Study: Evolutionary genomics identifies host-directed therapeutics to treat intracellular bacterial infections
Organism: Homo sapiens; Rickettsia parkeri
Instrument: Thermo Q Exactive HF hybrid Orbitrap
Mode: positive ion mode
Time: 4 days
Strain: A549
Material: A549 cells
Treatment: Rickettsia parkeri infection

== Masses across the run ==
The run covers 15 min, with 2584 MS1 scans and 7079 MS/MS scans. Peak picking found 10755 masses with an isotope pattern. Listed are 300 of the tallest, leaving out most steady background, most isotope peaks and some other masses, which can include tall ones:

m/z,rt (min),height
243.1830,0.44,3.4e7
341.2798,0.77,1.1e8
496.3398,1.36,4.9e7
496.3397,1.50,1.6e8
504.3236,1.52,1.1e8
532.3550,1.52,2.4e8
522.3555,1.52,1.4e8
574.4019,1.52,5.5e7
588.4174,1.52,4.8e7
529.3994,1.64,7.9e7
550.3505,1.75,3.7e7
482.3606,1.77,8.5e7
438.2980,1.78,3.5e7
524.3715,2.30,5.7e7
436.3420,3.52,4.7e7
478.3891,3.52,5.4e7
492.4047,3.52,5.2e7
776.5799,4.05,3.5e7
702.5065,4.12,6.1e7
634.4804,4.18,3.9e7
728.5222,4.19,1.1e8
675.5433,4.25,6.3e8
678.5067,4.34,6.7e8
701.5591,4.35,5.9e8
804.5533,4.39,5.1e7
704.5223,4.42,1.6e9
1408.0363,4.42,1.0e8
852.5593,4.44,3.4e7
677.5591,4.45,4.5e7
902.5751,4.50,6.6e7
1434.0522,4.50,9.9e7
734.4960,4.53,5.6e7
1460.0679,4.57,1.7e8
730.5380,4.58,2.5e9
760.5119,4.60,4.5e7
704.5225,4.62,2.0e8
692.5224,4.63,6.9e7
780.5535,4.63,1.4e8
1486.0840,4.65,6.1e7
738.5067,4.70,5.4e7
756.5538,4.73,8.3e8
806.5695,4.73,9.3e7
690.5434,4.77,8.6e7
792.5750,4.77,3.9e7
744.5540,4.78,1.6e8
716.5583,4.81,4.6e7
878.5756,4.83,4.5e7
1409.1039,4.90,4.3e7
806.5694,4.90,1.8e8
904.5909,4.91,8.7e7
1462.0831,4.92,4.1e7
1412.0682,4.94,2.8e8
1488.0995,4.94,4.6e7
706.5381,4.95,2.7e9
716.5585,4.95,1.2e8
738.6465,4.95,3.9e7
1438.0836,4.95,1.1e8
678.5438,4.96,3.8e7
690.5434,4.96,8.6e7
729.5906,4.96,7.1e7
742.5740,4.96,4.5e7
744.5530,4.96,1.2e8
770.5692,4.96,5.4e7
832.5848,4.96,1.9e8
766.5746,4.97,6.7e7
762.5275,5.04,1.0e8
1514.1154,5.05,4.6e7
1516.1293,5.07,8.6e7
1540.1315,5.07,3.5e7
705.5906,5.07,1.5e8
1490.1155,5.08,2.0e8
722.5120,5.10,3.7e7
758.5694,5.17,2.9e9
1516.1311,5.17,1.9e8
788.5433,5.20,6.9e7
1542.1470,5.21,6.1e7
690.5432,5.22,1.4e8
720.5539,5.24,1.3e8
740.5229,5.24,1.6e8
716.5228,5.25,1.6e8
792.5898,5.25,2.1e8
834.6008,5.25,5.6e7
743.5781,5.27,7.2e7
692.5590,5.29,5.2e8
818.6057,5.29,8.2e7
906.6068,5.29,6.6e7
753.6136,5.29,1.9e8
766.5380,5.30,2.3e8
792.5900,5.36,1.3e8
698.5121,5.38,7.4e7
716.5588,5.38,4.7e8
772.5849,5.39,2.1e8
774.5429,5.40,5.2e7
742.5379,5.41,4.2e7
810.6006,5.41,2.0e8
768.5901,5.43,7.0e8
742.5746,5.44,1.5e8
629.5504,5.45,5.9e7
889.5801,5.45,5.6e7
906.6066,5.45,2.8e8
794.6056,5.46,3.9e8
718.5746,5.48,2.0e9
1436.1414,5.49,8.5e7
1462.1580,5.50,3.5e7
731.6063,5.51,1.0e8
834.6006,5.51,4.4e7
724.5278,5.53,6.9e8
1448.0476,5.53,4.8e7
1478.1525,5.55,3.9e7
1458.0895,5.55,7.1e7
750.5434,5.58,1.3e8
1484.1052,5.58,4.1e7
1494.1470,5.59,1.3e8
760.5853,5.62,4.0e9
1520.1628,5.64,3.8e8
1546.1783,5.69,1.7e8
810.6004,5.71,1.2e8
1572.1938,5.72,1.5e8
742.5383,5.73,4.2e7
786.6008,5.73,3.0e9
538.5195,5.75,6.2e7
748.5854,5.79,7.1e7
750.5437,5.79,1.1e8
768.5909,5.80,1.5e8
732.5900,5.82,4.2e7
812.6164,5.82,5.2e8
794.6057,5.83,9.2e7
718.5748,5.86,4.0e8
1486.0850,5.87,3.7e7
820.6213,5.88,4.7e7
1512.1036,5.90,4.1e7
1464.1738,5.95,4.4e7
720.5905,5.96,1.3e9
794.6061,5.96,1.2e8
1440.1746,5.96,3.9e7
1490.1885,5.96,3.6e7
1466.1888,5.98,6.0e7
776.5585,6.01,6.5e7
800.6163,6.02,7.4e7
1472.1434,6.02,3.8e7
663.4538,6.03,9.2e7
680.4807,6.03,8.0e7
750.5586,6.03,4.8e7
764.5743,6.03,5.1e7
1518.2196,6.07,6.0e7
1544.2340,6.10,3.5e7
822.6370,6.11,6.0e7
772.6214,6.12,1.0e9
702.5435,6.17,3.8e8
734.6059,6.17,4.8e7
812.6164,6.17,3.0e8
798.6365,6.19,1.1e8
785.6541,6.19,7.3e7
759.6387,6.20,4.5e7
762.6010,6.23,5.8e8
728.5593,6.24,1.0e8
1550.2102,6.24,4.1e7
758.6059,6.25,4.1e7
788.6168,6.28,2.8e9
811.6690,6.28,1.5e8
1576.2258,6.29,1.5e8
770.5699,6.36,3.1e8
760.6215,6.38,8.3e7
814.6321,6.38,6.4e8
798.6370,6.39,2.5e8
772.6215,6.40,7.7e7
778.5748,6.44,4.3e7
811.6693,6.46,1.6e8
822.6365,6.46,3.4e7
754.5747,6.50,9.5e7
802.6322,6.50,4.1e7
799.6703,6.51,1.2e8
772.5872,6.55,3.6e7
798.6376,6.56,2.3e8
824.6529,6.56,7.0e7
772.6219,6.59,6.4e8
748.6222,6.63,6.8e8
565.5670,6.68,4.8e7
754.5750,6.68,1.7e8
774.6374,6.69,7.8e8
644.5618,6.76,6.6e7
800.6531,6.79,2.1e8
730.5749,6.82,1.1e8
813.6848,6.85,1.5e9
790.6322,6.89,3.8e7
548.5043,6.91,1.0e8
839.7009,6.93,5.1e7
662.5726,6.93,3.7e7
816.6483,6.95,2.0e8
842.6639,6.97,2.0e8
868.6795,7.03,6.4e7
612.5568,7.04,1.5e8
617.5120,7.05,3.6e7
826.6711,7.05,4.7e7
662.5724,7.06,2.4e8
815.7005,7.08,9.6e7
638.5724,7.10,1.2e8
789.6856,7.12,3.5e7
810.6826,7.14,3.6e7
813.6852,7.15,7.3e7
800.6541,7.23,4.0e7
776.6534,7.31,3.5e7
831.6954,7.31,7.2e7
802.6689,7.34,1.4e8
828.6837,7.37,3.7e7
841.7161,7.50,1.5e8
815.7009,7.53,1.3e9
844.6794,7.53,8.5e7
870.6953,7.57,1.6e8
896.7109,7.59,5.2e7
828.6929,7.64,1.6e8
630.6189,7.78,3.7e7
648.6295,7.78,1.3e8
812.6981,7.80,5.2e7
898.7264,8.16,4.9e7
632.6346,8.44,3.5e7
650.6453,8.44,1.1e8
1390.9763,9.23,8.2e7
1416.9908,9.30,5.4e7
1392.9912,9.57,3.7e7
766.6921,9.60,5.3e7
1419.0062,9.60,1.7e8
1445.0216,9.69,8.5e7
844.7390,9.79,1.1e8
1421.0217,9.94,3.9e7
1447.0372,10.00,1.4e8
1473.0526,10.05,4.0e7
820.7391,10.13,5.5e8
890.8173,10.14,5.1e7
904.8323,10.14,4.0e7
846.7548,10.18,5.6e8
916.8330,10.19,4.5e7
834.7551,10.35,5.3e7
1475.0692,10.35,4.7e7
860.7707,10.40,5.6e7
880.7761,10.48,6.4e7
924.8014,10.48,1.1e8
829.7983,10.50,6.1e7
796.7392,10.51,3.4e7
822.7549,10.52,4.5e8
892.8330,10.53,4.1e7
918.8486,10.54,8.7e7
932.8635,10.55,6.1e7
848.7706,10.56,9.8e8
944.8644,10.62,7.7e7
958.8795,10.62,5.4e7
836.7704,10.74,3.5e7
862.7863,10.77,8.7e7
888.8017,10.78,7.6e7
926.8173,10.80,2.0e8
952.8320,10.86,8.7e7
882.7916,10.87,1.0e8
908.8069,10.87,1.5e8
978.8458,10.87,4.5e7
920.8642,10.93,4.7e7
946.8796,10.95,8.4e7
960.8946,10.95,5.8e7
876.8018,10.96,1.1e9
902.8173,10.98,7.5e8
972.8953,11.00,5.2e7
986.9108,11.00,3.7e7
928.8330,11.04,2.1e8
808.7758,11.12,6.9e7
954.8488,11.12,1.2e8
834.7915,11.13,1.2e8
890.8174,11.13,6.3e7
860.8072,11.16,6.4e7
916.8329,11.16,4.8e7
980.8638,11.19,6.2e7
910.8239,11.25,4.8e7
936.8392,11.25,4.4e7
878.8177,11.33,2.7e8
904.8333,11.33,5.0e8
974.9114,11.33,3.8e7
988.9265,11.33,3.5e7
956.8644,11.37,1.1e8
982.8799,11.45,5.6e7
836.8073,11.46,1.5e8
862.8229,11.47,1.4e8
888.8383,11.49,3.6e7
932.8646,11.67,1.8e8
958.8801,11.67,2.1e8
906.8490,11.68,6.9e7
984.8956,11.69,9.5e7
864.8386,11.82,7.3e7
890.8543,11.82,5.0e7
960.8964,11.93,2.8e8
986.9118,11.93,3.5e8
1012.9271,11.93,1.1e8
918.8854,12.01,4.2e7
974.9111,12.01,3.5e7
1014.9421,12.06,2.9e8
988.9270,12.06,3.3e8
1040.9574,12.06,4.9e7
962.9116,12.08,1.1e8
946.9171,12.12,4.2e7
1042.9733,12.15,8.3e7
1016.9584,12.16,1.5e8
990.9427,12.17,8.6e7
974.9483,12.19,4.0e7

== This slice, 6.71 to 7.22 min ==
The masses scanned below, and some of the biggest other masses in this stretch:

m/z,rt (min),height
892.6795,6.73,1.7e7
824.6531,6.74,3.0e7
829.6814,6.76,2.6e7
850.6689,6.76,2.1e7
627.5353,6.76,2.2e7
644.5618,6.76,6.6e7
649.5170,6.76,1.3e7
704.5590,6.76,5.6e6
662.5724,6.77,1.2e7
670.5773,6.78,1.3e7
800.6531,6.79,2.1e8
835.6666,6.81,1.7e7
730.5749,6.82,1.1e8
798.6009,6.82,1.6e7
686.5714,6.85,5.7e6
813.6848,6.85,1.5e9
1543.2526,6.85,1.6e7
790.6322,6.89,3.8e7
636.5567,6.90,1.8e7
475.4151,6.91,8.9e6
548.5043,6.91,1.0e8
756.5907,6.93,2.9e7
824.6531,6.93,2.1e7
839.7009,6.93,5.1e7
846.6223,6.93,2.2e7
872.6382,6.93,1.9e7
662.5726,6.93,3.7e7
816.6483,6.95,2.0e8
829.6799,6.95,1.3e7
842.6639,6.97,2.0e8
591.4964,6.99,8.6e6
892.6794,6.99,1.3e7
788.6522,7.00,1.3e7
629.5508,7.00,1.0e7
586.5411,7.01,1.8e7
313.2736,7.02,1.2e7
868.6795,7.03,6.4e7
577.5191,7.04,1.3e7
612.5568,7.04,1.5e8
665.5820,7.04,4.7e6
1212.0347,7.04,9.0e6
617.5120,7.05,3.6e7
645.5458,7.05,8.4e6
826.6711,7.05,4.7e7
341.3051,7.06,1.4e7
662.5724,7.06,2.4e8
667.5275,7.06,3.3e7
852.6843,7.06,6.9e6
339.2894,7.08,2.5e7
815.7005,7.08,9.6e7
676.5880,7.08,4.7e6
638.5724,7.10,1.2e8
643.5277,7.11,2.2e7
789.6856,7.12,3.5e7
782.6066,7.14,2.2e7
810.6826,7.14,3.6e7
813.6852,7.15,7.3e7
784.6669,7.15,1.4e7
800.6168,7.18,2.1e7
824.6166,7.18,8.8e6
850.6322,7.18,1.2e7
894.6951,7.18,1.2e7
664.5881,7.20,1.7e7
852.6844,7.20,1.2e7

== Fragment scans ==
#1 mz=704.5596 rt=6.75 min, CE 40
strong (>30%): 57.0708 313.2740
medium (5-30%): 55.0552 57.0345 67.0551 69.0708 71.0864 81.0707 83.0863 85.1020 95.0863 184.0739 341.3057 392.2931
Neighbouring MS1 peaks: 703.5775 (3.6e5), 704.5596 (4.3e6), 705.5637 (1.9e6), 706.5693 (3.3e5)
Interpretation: The ion is C39H79NO7P+.

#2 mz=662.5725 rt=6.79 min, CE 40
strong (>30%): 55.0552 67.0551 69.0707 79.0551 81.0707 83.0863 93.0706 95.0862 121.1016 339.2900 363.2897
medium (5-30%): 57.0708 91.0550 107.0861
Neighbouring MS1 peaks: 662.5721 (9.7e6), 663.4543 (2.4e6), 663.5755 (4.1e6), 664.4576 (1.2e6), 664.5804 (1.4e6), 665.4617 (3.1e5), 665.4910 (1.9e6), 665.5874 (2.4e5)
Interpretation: [M+NH4]+ of DG 18:1_20:3, C41H72O5 (rule-based lipid annotation).
Assigned peaks: 121.1016 = C9H13+; 107.0861 = C8H11+; 95.0862 = C7H11+; 93.0706 = C7H9+; 91.0550 = C7H7+; 83.0863 = C6H11+; 81.0707 = C6H9+; 79.0551 = C6H7+; 69.0707 = C5H9+; 67.0551 = C5H7+; 57.0708 = C4H9+; 55.0552 = C4H7+

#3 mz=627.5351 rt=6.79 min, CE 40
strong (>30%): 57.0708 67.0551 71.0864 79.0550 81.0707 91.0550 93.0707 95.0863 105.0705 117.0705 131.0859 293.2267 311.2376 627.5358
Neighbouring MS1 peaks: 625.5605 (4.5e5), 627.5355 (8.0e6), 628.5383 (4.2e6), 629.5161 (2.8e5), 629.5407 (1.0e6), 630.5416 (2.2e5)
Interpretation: Elutes with scan 2, and together they fit one molecule, C41H72O5, as [M+NH4]+ there and [M+H-H2O]+ here. That would make the ion C41H71O4+.
Assigned peaks: 627.5358 = precursor; 131.0859 = C10H11+; 117.0705 = C9H9+; 105.0705 = C8H9+; 95.0863 = C7H11+; 93.0707 = C7H9+; 91.0550 = C7H7+; 81.0707 = C6H9+; 79.0550 = C6H7+; 71.0864 = C5H11+; 67.0551 = C5H7+; 57.0708 = C4H9+

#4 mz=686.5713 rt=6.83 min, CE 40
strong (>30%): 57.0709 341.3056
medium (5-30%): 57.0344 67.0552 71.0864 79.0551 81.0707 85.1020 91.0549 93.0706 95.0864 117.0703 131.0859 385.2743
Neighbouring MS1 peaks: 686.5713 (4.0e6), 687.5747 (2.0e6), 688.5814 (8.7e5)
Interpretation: The ion is C43H76NO5+.
Assigned peaks: 131.0859 = C10H11+; 117.0703 = C9H9+; 95.0864 = C7H11+; 93.0706 = C7H9+; 91.0549 = C7H7+; 85.1020 = C6H13+; 81.0707 = C6H9+; 79.0551 = C6H7+; 71.0864 = C5H11+; 67.0552 = C5H7+; 57.0709 = C4H9+; 57.0344 = C3H5O+

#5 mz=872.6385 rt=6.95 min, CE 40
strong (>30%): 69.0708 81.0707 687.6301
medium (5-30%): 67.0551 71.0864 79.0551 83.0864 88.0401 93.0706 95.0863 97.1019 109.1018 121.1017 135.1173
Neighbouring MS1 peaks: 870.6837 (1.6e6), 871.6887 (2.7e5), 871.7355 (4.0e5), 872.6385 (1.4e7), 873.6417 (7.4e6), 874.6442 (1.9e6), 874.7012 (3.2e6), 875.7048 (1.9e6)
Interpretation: Level 3: PS 42:2 | C48H90NO10P | [M+H]+.
Assigned peaks: 135.1173 = C10H15+; 121.1017 = C9H13+; 109.1018 = C8H13+; 97.1019 = C7H13+; 95.0863 = C7H11+; 93.0706 = C7H9+; 88.0401 = C3H6NO2+; 83.0864 = C6H11+; 81.0707 = C6H9+; 79.0551 = C6H7+; 71.0864 = C5H11+; 69.0708 = C5H9+; 67.0551 = C5H7+

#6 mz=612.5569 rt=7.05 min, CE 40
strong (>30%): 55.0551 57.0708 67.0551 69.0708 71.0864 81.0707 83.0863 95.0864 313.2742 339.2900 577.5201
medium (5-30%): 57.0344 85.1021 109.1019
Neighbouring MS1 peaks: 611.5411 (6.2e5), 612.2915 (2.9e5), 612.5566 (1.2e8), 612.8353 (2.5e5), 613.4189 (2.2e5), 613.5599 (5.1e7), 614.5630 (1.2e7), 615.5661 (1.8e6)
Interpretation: Lipid: DG 16:0_18:1 (C37H70O5, [M+NH4]+). Chain lengths come from the fragments; sn-positions and double-bond positions are open.
Assigned peaks: 109.1019 = C8H13+; 95.0864 = C7H11+; 85.1021 = C6H13+; 83.0863 = C6H11+; 81.0707 = C6H9+; 71.0864 = C5H11+; 69.0708 = C5H9+; 67.0551 = C5H7+; 57.0708 = C4H9+; 57.0344 = C3H5O+; 55.0551 = C4H7+

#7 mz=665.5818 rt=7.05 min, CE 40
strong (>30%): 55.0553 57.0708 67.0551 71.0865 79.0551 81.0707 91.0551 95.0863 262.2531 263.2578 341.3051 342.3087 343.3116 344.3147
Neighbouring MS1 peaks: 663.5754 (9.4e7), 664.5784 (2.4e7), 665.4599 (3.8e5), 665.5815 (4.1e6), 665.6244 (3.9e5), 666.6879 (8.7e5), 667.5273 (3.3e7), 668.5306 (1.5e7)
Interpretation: Small ions: 95.0863 C7H11+, 91.0551 C7H7+, 81.0707 C6H9+, 79.0551 C6H7+, 71.0865 C5H11+, 67.0551 C5H7+.

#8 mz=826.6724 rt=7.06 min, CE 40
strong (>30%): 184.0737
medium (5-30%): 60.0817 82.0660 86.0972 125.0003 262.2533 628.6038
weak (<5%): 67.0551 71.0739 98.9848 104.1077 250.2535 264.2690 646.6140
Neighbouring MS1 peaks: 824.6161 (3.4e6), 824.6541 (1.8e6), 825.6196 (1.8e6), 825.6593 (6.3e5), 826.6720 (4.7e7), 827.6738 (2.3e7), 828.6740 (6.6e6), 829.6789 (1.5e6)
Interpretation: Small ions: 86.0972 C5H12N+, 82.0660 C5H8N+.

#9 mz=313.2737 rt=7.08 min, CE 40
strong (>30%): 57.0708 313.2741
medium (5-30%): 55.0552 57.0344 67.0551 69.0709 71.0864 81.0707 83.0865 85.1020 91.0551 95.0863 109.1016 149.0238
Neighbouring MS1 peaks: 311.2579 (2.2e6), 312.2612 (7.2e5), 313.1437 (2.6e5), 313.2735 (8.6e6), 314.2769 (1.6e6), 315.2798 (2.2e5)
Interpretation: The ion is C19H37O3+. Likely class: Glycerolipids. May be an in-source fragment.
Assigned peaks: 313.2741 = precursor; 109.1016 = C8H13+; 95.0863 = C7H11+; 91.0551 = C7H7+; 85.1020 = C6H13+; 83.0865 = C6H11+; 81.0707 = C6H9+; 71.0864 = C5H11+; 69.0709 = C5H9+; 67.0551 = C5H7+; 57.0708 = C4H9+; 57.0344 = C3H5O+; 55.0552 = C4H7+

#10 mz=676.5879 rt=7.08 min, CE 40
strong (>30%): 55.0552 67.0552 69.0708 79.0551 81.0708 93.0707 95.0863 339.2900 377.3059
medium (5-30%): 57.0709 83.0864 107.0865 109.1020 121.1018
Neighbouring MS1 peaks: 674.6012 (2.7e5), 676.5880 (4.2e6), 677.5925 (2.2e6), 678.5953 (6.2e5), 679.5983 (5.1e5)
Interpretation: [M+NH4]+ of DG 18:1_21:3, C42H74O5 (rule-based lipid annotation). Chain lengths come from the fragments; sn-positions and double-bond positions are open.
Assigned peaks: 121.1018 = C9H13+; 109.1020 = C8H13+; 107.0865 = C8H11+; 95.0863 = C7H11+; 93.0707 = C7H9+; 83.0864 = C6H11+; 81.0708 = C6H9+; 79.0551 = C6H7+; 69.0708 = C5H9+; 67.0552 = C5H7+; 57.0709 = C4H9+; 55.0552 = C4H7+

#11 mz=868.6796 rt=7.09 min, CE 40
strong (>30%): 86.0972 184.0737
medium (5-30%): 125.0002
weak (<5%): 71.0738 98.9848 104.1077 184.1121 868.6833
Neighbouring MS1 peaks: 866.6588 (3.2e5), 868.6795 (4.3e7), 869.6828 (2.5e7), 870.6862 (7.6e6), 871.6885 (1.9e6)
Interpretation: Lipid: PC 42:3 (C50H94NO8P, [M+H]+). Only the total of carbons and double bonds is known.
Assigned peaks: 868.6833 = precursor; 184.0737 = C5H15NO4P+; 125.0002 = C2H6O4P+; 86.0972 = C5H12N+

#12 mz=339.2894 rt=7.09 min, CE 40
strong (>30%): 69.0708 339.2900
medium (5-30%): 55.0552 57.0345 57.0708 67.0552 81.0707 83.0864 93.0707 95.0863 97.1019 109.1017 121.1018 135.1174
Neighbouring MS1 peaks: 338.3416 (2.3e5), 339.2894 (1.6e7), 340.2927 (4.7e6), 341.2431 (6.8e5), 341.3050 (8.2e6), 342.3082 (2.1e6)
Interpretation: The ion is C21H39O3+. May be an in-source fragment.
Assigned peaks: 339.2900 = precursor; 135.1174 = C10H15+; 121.1018 = C9H13+; 109.1017 = C8H13+; 97.1019 = C7H13+; 95.0863 = C7H11+; 93.0707 = C7H9+; 83.0864 = C6H11+; 81.0707 = C6H9+; 69.0708 = C5H9+; 67.0552 = C5H7+; 57.0708 = C4H9+; 57.0345 = C3H5O+; 55.0552 = C4H7+

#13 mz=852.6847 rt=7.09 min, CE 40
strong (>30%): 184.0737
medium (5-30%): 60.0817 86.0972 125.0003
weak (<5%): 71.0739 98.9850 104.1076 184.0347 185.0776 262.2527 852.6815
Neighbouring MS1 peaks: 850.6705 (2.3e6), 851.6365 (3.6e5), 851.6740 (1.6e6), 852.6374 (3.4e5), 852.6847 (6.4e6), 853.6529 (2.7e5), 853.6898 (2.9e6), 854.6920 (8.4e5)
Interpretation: Level 3: PC O-42:4 | C50H94NO7P | [M+H]+.
Assigned peaks: 852.6815 = precursor; 184.0737 = C5H15NO4P+; 125.0003 = C2H6O4P+; 86.0972 = C5H12N+; 60.0817 = C3H10N+

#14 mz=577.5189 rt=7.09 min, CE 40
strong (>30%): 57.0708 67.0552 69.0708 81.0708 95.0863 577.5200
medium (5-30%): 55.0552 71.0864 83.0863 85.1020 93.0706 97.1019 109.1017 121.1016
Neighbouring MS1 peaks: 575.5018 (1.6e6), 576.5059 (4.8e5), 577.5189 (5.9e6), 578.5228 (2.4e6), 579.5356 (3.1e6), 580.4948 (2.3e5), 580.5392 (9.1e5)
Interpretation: Tentative composition C37H69O4+.
Assigned peaks: 577.5200 = precursor; 121.1016 = C9H13+; 109.1017 = C8H13+; 97.1019 = C7H13+; 95.0863 = C7H11+; 93.0706 = C7H9+; 85.1020 = C6H13+; 83.0863 = C6H11+; 81.0708 = C6H9+; 71.0864 = C5H11+; 69.0708 = C5H9+; 67.0552 = C5H7+; 57.0708 = C4H9+; 55.0552 = C4H7+

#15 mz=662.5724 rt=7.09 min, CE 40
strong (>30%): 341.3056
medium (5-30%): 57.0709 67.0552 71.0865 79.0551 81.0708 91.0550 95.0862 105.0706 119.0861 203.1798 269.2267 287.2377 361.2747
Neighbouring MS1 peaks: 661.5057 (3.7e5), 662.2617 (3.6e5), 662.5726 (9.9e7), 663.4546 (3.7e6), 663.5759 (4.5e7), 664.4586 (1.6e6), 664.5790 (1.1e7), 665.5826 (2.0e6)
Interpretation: Level 3: DG 18:0_20:4 | C41H72O5 | [M+NH4]+. Double-bond positions are not determined.
Assigned peaks: 203.1798 = C15H23+; 119.0861 = C9H11+; 105.0706 = C8H9+; 95.0862 = C7H11+; 91.0550 = C7H7+; 81.0708 = C6H9+; 79.0551 = C6H7+; 71.0865 = C5H11+; 67.0552 = C5H7+; 57.0709 = C4H9+

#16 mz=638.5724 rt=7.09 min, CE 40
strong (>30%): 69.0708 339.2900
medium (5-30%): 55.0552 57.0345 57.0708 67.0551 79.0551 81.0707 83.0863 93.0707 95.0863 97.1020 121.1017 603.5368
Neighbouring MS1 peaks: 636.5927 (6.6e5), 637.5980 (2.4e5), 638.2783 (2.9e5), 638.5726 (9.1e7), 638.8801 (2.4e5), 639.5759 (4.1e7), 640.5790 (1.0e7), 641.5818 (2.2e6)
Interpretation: Level 3: DG 18:1_18:1 | C39H72O5 | [M+NH4]+.
Assigned peaks: 603.5368 = C39H71O4+ loss of H2O + NH3; 121.1017 = C9H13+; 97.1020 = C7H13+; 95.0863 = C7H11+; 93.0707 = C7H9+; 83.0863 = C6H11+; 81.0707 = C6H9+; 79.0551 = C6H7+; 69.0708 = C5H9+; 67.0551 = C5H7+; 57.0708 = C4H9+; 57.0345 = C3H5O+; 55.0552 = C4H7+

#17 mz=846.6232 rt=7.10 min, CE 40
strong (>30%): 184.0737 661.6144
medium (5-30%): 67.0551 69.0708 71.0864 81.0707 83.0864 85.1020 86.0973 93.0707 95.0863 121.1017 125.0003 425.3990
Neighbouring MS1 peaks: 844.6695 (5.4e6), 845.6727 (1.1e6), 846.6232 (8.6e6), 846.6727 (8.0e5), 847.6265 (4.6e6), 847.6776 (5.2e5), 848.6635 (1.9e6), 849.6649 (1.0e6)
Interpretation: Level 3: PS 40:1 | C46H88NO10P | [M+H]+.
Assigned peaks: 121.1017 = C9H13+; 95.0863 = C7H11+; 93.0707 = C7H9+; 85.1020 = C6H13+; 83.0864 = C6H11+; 81.0707 = C6H9+; 71.0864 = C5H11+; 69.0708 = C5H9+; 67.0551 = C5H7+

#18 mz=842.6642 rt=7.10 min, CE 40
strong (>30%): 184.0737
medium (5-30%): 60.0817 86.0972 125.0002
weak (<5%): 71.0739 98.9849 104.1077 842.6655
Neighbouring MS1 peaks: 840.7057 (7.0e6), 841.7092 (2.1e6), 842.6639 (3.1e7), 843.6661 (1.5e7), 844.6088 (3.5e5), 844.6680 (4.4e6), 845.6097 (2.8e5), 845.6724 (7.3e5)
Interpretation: Lipid: PC 40:2 (C48H92NO8P, [M+H]+).
Assigned peaks: 842.6655 = precursor; 184.0737 = C5H15NO4P+; 125.0002 = C2H6O4P+; 86.0972 = C5H12N+; 60.0817 = C3H10N+

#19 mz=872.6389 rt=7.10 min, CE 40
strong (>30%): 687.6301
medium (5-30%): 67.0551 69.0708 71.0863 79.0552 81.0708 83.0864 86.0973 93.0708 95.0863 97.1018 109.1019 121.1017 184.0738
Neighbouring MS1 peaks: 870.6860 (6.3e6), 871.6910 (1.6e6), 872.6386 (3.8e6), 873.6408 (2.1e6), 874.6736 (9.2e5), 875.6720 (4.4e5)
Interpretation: Level 3: PS 42:2 | C48H90NO10P | [M+H]+.
Assigned peaks: 121.1017 = C9H13+; 109.1019 = C8H13+; 97.1018 = C7H13+; 95.0863 = C7H11+; 93.0708 = C7H9+; 83.0864 = C6H11+; 81.0708 = C6H9+; 79.0552 = C6H7+; 71.0863 = C5H11+; 69.0708 = C5H9+; 67.0551 = C5H7+

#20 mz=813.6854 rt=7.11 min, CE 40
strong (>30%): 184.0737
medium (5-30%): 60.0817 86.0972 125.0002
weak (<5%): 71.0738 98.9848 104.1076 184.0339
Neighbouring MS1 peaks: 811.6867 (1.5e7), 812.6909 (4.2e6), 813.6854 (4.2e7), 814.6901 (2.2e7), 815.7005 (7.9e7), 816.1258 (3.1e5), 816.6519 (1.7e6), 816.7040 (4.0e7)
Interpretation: SM 42:2;O2, C47H93N2O6P, [M+H]+; sphingomyelin by its class-specific fragments. Sum composition; the individual chains are not resolved.
Assigned peaks: 184.0737 = C5H15NO4P+; 125.0002 = C2H6O4P+; 86.0972 = C5H12N+; 60.0817 = C3H10N+

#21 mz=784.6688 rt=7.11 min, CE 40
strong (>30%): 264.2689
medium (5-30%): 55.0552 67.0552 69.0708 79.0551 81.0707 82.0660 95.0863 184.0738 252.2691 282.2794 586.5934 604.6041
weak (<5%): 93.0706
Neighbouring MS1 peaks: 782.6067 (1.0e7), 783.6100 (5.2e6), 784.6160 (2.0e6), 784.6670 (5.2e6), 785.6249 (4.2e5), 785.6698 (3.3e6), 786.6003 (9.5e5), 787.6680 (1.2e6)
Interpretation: hexosylceramide; HexCer 18:1;O2/22:0; C46H89NO8; [M+H]+.
Assigned peaks: 95.0863 = C7H11+; 93.0706 = C7H9+; 82.0660 = C5H8N+; 81.0707 = C6H9+; 79.0551 = C6H7+; 69.0708 = C5H9+; 67.0552 = C5H7+; 55.0552 = C4H7+

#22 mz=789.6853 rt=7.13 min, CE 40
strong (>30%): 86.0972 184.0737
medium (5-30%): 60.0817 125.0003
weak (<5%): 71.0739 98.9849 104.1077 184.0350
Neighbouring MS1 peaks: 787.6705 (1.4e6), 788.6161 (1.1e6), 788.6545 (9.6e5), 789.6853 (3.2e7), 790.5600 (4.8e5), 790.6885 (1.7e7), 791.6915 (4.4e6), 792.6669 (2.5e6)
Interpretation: Fragments are those of a sphingomyelin. Mass fits SM 40:0;O2, C45H93N2O6P, as [M+H]+. Sum composition; the individual chains are not resolved.
Assigned peaks: 184.0737 = C5H15NO4P+; 125.0003 = C2H6O4P+; 86.0972 = C5H12N+; 60.0817 = C3H10N+

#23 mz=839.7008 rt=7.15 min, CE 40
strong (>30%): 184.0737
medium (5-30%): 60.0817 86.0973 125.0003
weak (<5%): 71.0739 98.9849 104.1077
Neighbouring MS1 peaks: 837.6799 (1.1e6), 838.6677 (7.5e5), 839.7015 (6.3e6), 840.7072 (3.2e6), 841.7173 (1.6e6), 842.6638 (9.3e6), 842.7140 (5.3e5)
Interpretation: sphingomyelin; SM 44:3;O2; C49H95N2O6P; [M+H]+.
Assigned peaks: 184.0737 = C5H15NO4P+; 125.0003 = C2H6O4P+; 86.0973 = C5H12N+; 60.0817 = C3H10N+

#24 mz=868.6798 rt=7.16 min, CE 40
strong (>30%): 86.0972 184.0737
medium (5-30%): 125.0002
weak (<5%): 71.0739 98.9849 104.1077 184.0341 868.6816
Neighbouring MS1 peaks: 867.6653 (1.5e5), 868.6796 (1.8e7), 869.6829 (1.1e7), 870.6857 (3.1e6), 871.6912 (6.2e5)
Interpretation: phosphatidylcholine; PC 42:3; C50H94NO8P; [M+H]+.
Assigned peaks: 868.6816 = precursor; 184.0737 = C5H15NO4P+; 125.0002 = C2H6O4P+; 86.0972 = C5H12N+

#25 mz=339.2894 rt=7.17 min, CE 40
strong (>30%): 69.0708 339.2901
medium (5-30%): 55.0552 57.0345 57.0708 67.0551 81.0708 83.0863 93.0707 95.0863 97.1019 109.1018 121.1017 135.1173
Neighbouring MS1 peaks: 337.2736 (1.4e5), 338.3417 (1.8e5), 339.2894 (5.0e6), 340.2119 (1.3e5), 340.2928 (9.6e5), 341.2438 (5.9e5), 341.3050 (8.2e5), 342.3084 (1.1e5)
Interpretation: The ion is C21H39O3+. May be an in-source fragment.
Assigned peaks: 339.2901 = precursor; 135.1173 = C10H15+; 121.1017 = C9H13+; 109.1018 = C8H13+; 97.1019 = C7H13+; 95.0863 = C7H11+; 93.0707 = C7H9+; 83.0863 = C6H11+; 81.0708 = C6H9+; 69.0708 = C5H9+; 67.0551 = C5H7+; 57.0708 = C4H9+; 57.0345 = C3H5O+; 55.0552 = C4H7+

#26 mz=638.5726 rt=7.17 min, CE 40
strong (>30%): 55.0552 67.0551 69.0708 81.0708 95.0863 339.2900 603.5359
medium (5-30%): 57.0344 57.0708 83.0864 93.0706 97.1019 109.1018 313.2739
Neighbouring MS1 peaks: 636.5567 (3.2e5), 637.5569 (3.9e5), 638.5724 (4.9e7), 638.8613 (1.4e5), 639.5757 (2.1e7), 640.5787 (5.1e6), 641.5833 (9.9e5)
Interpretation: [M+NH4]+ of DG 18:1_18:1, C39H72O5 (rule-based lipid annotation).
Assigned peaks: 109.1018 = C8H13+; 97.1019 = C7H13+; 95.0863 = C7H11+; 93.0706 = C7H9+; 83.0864 = C6H11+; 81.0708 = C6H9+; 69.0708 = C5H9+; 67.0551 = C5H7+; 57.0708 = C4H9+; 57.0344 = C3H5O+; 55.0552 = C4H7+

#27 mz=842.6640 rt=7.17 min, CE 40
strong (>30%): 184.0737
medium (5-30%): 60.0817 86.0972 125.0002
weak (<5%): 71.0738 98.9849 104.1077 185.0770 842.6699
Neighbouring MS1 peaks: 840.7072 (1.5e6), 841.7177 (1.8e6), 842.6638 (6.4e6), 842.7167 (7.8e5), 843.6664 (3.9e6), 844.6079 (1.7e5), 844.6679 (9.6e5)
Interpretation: [M+H]+ of PC 40:2, C48H92NO8P (rule-based lipid annotation).
Assigned peaks: 842.6699 = precursor; 184.0737 = C5H15NO4P+; 125.0002 = C2H6O4P+; 86.0972 = C5H12N+; 60.0817 = C3H10N+

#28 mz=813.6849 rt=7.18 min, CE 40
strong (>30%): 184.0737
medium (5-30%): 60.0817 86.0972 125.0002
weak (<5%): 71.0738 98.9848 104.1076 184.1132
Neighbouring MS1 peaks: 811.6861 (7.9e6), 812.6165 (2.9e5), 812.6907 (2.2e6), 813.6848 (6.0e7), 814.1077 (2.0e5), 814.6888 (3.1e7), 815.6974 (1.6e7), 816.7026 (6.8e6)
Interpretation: sphingomyelin; SM 42:2;O2; C47H93N2O6P; [M+H]+.
Assigned peaks: 184.0737 = C5H15NO4P+; 125.0002 = C2H6O4P+; 86.0972 = C5H12N+; 60.0817 = C3H10N+

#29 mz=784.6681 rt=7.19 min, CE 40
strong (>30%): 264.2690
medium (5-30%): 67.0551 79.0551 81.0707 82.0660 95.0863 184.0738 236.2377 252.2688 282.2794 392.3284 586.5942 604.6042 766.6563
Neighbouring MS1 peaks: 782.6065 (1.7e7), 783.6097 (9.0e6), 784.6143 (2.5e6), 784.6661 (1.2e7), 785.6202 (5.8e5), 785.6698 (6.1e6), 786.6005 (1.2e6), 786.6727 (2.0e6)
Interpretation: Fragments are those of a hexosylceramide. Mass fits HexCer 18:1;O2/22:0, C46H89NO8, as [M+H]+.
Assigned peaks: 586.5942 = C40H76NO+ loss of C6H14O7; 95.0863 = C7H11+; 82.0660 = C5H8N+; 81.0707 = C6H9+; 79.0551 = C6H7+; 67.0551 = C5H7+

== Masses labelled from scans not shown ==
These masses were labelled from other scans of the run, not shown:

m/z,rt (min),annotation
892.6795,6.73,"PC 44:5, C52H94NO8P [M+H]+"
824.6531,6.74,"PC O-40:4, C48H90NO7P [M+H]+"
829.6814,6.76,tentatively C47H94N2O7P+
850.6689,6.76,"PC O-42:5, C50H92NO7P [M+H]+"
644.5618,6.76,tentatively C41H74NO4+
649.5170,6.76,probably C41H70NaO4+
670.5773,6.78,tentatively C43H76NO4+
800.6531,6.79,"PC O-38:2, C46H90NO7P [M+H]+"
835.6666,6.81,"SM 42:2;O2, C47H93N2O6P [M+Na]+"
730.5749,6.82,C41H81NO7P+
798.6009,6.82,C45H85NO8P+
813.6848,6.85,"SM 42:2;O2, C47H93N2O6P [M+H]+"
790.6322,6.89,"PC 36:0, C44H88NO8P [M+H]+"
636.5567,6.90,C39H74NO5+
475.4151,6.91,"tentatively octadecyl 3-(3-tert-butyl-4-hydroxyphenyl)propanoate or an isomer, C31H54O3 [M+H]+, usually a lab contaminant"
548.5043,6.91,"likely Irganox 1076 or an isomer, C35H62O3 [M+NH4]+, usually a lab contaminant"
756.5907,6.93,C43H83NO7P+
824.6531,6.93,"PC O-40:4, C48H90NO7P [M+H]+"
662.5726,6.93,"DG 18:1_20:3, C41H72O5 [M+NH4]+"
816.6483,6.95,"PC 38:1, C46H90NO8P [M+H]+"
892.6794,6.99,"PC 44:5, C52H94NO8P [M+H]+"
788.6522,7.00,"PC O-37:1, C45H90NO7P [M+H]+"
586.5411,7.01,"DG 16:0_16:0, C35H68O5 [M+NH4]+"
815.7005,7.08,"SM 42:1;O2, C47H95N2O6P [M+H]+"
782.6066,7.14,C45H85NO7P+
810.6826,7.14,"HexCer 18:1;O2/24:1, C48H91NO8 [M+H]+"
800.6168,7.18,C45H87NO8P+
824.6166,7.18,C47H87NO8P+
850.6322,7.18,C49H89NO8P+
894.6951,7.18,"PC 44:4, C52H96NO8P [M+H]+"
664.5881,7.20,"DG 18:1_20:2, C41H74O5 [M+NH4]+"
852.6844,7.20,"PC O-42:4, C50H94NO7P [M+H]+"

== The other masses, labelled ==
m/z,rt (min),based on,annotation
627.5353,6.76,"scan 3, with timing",probably [M+H-H2O]+ of the molecule that gives 662.5724 (DG 18:1_20:3)
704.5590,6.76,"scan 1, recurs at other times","probably C39H79NO7P+ (perhaps background, or a peak's tail)"
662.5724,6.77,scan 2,"DG 18:1_20:3, C41H72O5 [M+NH4]+"
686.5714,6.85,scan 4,C43H76NO5+
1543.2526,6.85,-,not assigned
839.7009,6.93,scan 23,"SM 44:3;O2, C49H95N2O6P [M+H]+"
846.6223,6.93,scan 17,"PS 40:1, C46H88NO10P [M+H]+"
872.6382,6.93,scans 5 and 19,"PS 42:2, C48H90NO10P [M+H]+"
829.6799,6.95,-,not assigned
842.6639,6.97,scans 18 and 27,"PC 40:2, C48H92NO8P [M+H]+"
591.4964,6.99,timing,probably [M+Na]+ of the molecule that gives 586.5411 (DG 16:0_16:0)
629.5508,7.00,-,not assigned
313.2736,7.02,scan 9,C19H37O3+
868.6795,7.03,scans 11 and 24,"PC 42:3, C50H94NO8P [M+H]+"
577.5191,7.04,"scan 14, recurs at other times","tentatively C37H69O4+ (perhaps background, or a peak's tail)"
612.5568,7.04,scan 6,"DG 16:0_18:1, C37H70O5 [M+NH4]+"
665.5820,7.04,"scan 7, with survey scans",probably an isotope peak of 662.5724
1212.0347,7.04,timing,probably [2M+Na]+ of the molecule that gives 612.5568 (DG 16:0_18:1)
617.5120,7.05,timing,probably [M+Na]+ of the molecule that gives 612.5568 (DG 16:0_18:1)
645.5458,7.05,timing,probably [M+H]+ of the molecule that gives 662.5724 (DG 18:0_20:4)
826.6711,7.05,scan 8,not assigned
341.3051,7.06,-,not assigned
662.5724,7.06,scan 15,"DG 18:0_20:4, C41H72O5 [M+NH4]+"
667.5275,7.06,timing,probably [M+Na]+ of the molecule that gives 662.5724 (DG 18:0_20:4)
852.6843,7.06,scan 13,"PC O-42:4, C50H94NO7P [M+H]+"
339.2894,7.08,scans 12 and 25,C21H39O3+
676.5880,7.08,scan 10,"DG 18:1_21:3, C42H74O5 [M+NH4]+"
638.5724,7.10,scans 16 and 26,"DG 18:1_18:1, C39H72O5 [M+NH4]+"
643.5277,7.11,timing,probably [M+Na]+ of the molecule that gives 638.5724 (DG 18:1_18:1)
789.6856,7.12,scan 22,"SM 40:0;O2, C45H93N2O6P [M+H]+"
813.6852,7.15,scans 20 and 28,"SM 42:2;O2, C47H93N2O6P [M+H]+"
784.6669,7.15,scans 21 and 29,"HexCer 18:1;O2/22:0, C46H89NO8 [M+H]+"

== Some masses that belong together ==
- At 6.77 min, 2 masses probably come from one molecule, DG 18:1_20:3 (C41H72O5): 662.5724 [M+NH4]+ and 627.5353 [M+H-H2O]+.
- At 7.01 min, 2 masses probably come from one molecule, DG 16:0_16:0 (C35H68O5): 586.5411 [M+NH4]+ and 591.4964 [M+Na]+.
- At 7.04 min, 3 masses probably come from one molecule, DG 16:0_18:1 (C37H70O5): 612.5568 [M+NH4]+, 617.5120 [M+Na]+ and 1212.0347 [2M+Na]+.
- At 7.06 min, 3 masses probably come from one molecule, DG 18:0_20:4 (C41H72O5): 662.5724 [M+NH4]+, 645.5458 [M+H]+ and 667.5275 [M+Na]+.
- At 7.10 min, 2 masses probably come from one molecule, DG 18:1_18:1 (C39H72O5): 638.5724 [M+NH4]+ and 643.5277 [M+Na]+.